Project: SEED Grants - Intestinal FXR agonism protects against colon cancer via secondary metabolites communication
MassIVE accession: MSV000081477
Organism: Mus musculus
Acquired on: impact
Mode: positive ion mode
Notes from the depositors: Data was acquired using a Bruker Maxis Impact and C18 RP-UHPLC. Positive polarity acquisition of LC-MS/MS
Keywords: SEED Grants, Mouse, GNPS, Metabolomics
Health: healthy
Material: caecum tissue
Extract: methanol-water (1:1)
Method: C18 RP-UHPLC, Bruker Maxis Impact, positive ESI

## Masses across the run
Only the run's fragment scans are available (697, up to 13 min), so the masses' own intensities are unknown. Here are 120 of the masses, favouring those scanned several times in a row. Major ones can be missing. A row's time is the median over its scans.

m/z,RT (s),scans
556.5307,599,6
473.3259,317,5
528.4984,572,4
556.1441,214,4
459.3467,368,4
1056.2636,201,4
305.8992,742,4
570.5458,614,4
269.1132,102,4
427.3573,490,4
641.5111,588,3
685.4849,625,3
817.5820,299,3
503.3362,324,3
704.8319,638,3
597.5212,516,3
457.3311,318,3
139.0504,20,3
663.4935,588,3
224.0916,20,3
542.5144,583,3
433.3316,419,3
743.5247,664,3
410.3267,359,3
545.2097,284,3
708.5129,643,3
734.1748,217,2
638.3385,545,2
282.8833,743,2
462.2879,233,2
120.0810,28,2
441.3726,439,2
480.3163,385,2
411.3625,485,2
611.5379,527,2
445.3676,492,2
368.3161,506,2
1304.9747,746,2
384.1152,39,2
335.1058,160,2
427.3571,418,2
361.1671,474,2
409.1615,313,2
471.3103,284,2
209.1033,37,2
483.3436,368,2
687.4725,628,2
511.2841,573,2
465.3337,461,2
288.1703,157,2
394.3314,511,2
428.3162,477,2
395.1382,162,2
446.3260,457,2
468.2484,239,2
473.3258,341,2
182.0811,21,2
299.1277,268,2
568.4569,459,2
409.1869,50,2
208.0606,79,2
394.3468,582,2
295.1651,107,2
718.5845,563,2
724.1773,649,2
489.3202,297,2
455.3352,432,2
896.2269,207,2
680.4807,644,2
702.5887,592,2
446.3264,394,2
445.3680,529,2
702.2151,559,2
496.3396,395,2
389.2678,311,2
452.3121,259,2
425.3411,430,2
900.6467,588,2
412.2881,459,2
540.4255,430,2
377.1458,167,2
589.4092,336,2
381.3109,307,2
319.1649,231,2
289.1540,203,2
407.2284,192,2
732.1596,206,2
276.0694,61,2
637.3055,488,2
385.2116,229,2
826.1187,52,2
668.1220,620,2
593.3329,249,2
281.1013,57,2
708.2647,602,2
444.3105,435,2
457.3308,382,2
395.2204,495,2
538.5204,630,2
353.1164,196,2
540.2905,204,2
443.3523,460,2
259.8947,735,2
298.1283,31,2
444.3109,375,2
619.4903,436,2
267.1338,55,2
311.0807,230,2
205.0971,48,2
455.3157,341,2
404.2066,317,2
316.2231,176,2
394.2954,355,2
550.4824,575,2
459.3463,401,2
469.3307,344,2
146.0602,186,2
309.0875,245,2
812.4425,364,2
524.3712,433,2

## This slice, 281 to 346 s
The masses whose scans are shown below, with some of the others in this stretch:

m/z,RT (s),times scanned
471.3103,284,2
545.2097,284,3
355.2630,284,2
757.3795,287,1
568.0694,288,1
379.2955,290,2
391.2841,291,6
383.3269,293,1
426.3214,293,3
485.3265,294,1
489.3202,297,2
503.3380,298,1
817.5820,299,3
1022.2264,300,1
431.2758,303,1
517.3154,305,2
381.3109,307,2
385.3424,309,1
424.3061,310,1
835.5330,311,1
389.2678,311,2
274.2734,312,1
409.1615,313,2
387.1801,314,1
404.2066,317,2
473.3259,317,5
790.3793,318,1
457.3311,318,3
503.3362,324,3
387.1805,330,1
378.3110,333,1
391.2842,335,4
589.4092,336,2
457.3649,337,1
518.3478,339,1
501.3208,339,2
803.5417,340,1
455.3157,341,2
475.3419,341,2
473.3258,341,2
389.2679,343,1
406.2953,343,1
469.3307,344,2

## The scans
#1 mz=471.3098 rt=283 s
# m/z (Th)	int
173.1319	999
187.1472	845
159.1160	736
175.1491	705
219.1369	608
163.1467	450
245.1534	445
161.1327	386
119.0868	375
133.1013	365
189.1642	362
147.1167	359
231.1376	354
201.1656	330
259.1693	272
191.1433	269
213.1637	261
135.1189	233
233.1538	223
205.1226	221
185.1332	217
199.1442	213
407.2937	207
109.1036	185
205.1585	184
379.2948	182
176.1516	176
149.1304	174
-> The ion is C29H43O5+.

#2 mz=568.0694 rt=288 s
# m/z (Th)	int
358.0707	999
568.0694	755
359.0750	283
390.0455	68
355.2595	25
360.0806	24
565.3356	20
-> Candidate ion formulas, none certain: C24H19NNaO14+ 0.23.

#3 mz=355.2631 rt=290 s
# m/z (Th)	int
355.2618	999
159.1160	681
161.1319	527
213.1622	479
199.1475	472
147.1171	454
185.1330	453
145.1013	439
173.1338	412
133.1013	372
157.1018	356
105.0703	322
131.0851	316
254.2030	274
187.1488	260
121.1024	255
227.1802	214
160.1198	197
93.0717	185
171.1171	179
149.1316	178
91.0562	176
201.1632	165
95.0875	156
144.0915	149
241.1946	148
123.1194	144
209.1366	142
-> The ion is C24H35O2+. Class: Steroids and steroid derivatives. Possibly formed in the source.

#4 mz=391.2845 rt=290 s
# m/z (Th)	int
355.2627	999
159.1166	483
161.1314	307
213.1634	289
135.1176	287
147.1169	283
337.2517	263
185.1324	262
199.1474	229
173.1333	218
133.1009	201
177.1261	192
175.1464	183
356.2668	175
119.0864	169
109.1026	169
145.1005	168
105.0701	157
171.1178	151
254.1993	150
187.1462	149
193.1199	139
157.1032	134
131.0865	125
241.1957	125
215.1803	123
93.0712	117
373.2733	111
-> Ion C24H39O4+, likely [M+H]+ of C24H38O4; structure open. Class: Steroids and steroid derivatives.
Possible structures (probability):
  CC(CCC(=O)O)C1CCC2C3CC(=O)C4CC(O)CCC4(C)C3CCC12C as [M+H]+ 0.16
  3beta,7beta-Dihydroxychol-5-en-24-oic Acid, CC(CCC(=O)O)C1CCC2C3C(O)C=C4CC(O)CCC4(C)C3CCC12C as [M+H]+ 0.06
  Muricholic acid, CC(CCC(=O)O)C1CCC2C3C(O)C(O)C4CC(O)CCC4(C)C3CCC12C as [M+H-H2O]+ 0.04
  12alpha-hydroxy-3-oxo-5beta-cholan-24-oate, CC(CCC(=O)O)C1CCC2C3CCC4CC(=O)CCC4(C)C3CC(O)C12C as [M+H]+ 0.04
  none of these 0.70

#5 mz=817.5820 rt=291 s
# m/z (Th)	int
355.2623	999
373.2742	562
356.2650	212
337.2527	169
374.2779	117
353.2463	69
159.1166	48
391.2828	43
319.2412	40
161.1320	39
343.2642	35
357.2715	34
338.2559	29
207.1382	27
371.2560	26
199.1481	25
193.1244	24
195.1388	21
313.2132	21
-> The ion is C48H81O10+. Class: Steroids and steroid derivatives.

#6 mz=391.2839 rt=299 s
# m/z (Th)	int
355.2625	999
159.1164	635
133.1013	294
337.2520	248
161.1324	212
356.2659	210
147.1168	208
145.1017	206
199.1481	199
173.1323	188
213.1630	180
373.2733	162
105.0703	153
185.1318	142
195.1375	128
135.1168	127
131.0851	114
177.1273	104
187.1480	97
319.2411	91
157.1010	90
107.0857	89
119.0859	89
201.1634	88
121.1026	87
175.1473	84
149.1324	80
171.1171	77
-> The ion is C24H39O4+. Class: Steroids and steroid derivatives.

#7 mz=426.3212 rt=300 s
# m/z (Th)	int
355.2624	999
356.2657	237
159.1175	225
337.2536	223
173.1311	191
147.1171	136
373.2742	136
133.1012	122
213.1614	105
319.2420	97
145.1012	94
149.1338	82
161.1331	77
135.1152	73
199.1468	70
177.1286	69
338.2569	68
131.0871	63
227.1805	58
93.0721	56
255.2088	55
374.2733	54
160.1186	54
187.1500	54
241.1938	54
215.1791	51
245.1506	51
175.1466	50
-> [M+NH4]+ of C24H40O5: cholic acid, CC(CCC(=O)O)C1CCC2C3C(O)CC4CC(O)CCC4(C)C3CC(O)C12C, or an isomer much like it. Class: Steroids and steroid derivatives.
Possible structures for C24H40O5 [M+NH4]+ (probability):
  cholic acid, CC(CCC(=O)O)C1CCC2C3C(O)CC4CC(O)CCC4(C)C3CC(O)C12C 0.44
  Muricholic acid, CC(CCC(=O)O)C1CCC2C3C(O)C(O)C4CC(O)CCC4(C)C3CCC12C 0.10
  CC(CCC(=O)O)C1C(O)CC2C3C(O)CC4CCCCC4(C)C3CC(O)C21C 0.07
  CC(CCC(=O)O)C1CC(O)C2C3CCC4CC(O)CCC4(C)C3C(O)CC12C 0.05
  1,3,12-Trihydroxycholan-24-oic acid, CC(CCC(=O)O)C1CCC2C3CCC4CC(O)CC(O)C4(C)C3CC(O)C12C 0.04
  none of these 0.30

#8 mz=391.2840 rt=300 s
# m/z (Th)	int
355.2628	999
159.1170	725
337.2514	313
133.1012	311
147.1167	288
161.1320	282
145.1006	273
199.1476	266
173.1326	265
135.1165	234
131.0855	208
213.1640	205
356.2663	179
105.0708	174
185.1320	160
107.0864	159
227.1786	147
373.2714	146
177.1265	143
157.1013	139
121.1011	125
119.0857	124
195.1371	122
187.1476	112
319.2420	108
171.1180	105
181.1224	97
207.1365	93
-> Appears at about the same time as scan 7, and the two masses fit one molecule, C24H40O5, as [M+NH4]+ there and [M+H-H2O]+ here. That would make the ion C24H39O4+.

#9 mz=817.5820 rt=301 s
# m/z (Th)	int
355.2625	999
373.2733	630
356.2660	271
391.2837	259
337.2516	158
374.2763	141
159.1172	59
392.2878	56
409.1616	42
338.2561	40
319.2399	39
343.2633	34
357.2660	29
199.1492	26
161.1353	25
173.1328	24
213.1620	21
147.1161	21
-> The ion is C48H81O10+. Class: Steroids and steroid derivatives.

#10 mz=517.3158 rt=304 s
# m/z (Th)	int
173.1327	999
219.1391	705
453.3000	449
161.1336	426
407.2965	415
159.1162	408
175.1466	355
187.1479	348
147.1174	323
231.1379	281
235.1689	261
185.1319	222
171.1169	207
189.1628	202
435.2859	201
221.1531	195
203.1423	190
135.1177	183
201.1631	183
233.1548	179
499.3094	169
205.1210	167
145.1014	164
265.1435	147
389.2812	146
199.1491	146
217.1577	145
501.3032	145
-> Ion C30H45O7+, likely [M+H]+ of C30H44O7; structure open.

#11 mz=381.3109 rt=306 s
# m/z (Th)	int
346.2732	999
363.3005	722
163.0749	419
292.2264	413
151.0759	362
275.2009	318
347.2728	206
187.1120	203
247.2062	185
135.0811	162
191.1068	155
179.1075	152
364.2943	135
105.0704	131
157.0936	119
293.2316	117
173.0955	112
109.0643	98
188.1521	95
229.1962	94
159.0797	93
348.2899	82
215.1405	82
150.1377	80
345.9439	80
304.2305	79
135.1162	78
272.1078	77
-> Ion formula probably C22H41N2O3+.

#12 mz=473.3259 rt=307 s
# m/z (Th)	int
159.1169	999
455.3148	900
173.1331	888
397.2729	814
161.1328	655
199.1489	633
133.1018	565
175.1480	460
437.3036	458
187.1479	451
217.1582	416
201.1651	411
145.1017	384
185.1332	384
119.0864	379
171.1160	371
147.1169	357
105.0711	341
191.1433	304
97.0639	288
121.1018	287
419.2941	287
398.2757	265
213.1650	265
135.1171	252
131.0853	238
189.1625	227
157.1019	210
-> The ion is C29H45O5+.

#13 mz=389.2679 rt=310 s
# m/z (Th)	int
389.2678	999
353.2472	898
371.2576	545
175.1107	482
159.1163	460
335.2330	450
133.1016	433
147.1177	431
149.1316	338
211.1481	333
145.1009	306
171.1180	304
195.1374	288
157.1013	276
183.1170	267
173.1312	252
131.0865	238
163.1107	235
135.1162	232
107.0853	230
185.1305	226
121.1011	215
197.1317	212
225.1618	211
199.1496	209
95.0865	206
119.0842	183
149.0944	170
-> The ion is C24H37O4+. Class: Steroids and steroid derivatives. Possibly formed in the source.

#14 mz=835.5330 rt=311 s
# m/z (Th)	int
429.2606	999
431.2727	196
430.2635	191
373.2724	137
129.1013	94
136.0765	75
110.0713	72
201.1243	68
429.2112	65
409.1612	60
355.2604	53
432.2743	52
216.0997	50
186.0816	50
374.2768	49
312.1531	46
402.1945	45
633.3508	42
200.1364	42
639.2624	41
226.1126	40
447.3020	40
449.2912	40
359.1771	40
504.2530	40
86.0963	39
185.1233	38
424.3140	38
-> The ion is C48H76NaO10+.

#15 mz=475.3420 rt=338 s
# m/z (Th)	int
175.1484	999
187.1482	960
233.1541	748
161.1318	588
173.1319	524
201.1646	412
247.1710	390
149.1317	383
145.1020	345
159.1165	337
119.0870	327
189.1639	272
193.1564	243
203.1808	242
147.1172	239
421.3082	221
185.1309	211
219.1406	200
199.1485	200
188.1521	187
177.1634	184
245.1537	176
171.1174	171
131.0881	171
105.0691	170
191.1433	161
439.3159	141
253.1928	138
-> Ion C29H47O5+, likely [M+H]+ of C29H46O5; structure open. Class: Prenol lipids.

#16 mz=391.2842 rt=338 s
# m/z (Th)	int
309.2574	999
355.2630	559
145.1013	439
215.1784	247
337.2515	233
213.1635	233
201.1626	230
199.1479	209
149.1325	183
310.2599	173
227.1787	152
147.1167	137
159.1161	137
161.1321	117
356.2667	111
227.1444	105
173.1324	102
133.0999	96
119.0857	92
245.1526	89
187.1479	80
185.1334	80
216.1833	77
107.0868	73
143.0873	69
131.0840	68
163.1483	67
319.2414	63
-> Level 2: 12-Ketolithocholic acid | C24H38O4 | [M+H]+ | C12(C)C(=O)CC3C(CCC4CC(O)CCC43C)C1CCC2C(C)CCC(=O)O. (Lipids and lipid-like molecules > Steroids and steroid derivatives)

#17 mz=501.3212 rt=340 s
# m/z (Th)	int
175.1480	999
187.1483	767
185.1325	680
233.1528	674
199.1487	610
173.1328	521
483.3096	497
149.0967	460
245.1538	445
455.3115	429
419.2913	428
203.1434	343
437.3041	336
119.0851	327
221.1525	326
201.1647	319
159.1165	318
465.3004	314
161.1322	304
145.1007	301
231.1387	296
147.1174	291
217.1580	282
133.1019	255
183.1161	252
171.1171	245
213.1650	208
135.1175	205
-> The ion is C30H45O6+. Class: Prenol lipids.

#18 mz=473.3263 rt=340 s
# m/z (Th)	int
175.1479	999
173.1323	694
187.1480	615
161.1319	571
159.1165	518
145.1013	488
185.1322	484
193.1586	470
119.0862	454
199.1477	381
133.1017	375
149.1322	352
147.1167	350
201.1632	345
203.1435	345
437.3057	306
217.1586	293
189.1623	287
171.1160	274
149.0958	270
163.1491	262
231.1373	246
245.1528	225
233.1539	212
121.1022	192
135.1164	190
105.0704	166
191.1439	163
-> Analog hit: Machaerogenin | CC1(CO)CC2C3=CCC4C5(C)CCC(O)C(C)(C)C5CCC4(C)C3(C)CCC23CC1OC3=O | [M+H]+ | delta +1.9793 | +O -CH2. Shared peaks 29, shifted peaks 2. Ion C29H45O5+, neutral C29H44O5. The formula is firmer than the structure.

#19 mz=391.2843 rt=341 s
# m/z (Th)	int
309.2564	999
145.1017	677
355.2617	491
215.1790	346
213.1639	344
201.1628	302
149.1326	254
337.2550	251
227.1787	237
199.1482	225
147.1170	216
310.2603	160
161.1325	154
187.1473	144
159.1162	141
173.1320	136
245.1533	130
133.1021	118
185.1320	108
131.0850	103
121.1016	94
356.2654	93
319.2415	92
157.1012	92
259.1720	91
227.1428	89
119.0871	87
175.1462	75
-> Neutral formula C24H38O4 ([M+H]+); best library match 12-Ketolithocholic acid, SMILES CC(CCC(=O)O)C1CCC2C3CCC4CC(O)CCC4(C)C3CC(=O)C12C. Isomers are not excluded. Belongs to Steroids and steroid derivatives.

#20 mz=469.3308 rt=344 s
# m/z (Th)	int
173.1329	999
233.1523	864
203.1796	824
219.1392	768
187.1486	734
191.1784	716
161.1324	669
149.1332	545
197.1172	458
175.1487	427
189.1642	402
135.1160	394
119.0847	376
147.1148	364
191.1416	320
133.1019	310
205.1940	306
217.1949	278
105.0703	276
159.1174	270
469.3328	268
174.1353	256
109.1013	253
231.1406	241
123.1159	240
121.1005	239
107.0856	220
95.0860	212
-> The ion is C30H45O4+. Class: Prenol lipids.

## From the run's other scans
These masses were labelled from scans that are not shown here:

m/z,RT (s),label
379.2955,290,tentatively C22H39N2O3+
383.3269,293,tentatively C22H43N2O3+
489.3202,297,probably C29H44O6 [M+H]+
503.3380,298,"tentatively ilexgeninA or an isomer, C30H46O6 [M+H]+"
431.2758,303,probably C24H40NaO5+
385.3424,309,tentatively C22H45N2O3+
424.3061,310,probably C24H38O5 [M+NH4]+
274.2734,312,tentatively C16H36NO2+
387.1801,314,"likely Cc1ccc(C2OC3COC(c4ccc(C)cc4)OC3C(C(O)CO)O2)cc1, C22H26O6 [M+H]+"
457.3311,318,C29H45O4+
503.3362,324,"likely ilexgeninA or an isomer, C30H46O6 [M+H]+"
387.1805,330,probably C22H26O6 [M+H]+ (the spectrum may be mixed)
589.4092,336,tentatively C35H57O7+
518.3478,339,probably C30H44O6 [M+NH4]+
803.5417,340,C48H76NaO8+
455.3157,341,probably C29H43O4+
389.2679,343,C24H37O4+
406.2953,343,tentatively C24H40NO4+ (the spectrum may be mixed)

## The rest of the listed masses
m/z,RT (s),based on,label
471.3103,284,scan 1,C29H43O5+
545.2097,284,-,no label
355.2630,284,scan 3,C24H35O2+
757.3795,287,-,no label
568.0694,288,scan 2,no label
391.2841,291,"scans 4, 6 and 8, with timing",probably [M+H-H2O]+ of the molecule that gives 426.3214 (cholic acid or an isomer)
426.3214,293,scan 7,"cholic acid or an isomer, C24H40O5 [M+NH4]+"
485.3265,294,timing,probably [M+H-H2O]+ of the molecule that gives 503.3380 (tentatively ilexgeninA or an isomer)
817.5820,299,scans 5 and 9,C48H81O10+
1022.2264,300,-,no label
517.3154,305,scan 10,probably C30H44O7 [M+H]+
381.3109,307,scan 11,tentatively C22H41N2O3+
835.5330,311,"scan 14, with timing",probably [2M+Na]+ of the molecule that gives 424.3061 (C24H38O5)
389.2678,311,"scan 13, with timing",probably [M+H-H2O]+ of the molecule that gives 424.3061 (C24H38O5)
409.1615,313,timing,probably [M+Na]+ of the molecule that gives 387.1801 (C22H26O6)
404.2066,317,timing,probably [M+NH4]+ of the molecule that gives 387.1801 (C22H26O6)
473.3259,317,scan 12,C29H45O5+
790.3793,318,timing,probably [2M+NH4]+ of the molecule that gives 387.1801 (C22H26O6)
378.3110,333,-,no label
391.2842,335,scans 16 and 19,"putatively 12-Ketolithocholic acid, C24H38O4 [M+H]+"
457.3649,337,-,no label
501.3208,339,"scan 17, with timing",probably [M+H]+ of the molecule that gives 518.3478 (C30H44O6)
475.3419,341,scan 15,probably C29H46O5 [M+H]+
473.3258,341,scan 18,probably C29H44O5 [M+H]+
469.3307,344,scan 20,C30H45O4+

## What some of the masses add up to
- At 293 s, 2 masses probably come from one molecule, cholic acid or an isomer (C24H40O5): 426.3214 [M+NH4]+ and 391.2841 [M+H-H2O]+.
- At 298 s, 2 masses probably come from one molecule, tentatively ilexgeninA or an isomer (C30H46O6): 503.3380 [M+H]+ and 485.3265 [M+H-H2O]+.
- At 310 s, 3 masses probably come from one molecule, C24H38O5: 424.3061 [M+NH4]+, 389.2678 [M+H-H2O]+ and 835.5330 [2M+Na]+.
- At 314 s, 4 masses probably come from one molecule, likely Cc1ccc(C2OC3COC(c4ccc(C)cc4)OC3C(C(O)CO)O2)cc1 (C22H26O6): 387.1801 [M+H]+, 409.1615 [M+Na]+, 404.2066 [M+NH4]+ and 790.3793 [2M+NH4]+.
- At 339 s, 2 masses probably come from one molecule, C30H44O6: 518.3478 [M+NH4]+ and 501.3208 [M+H]+.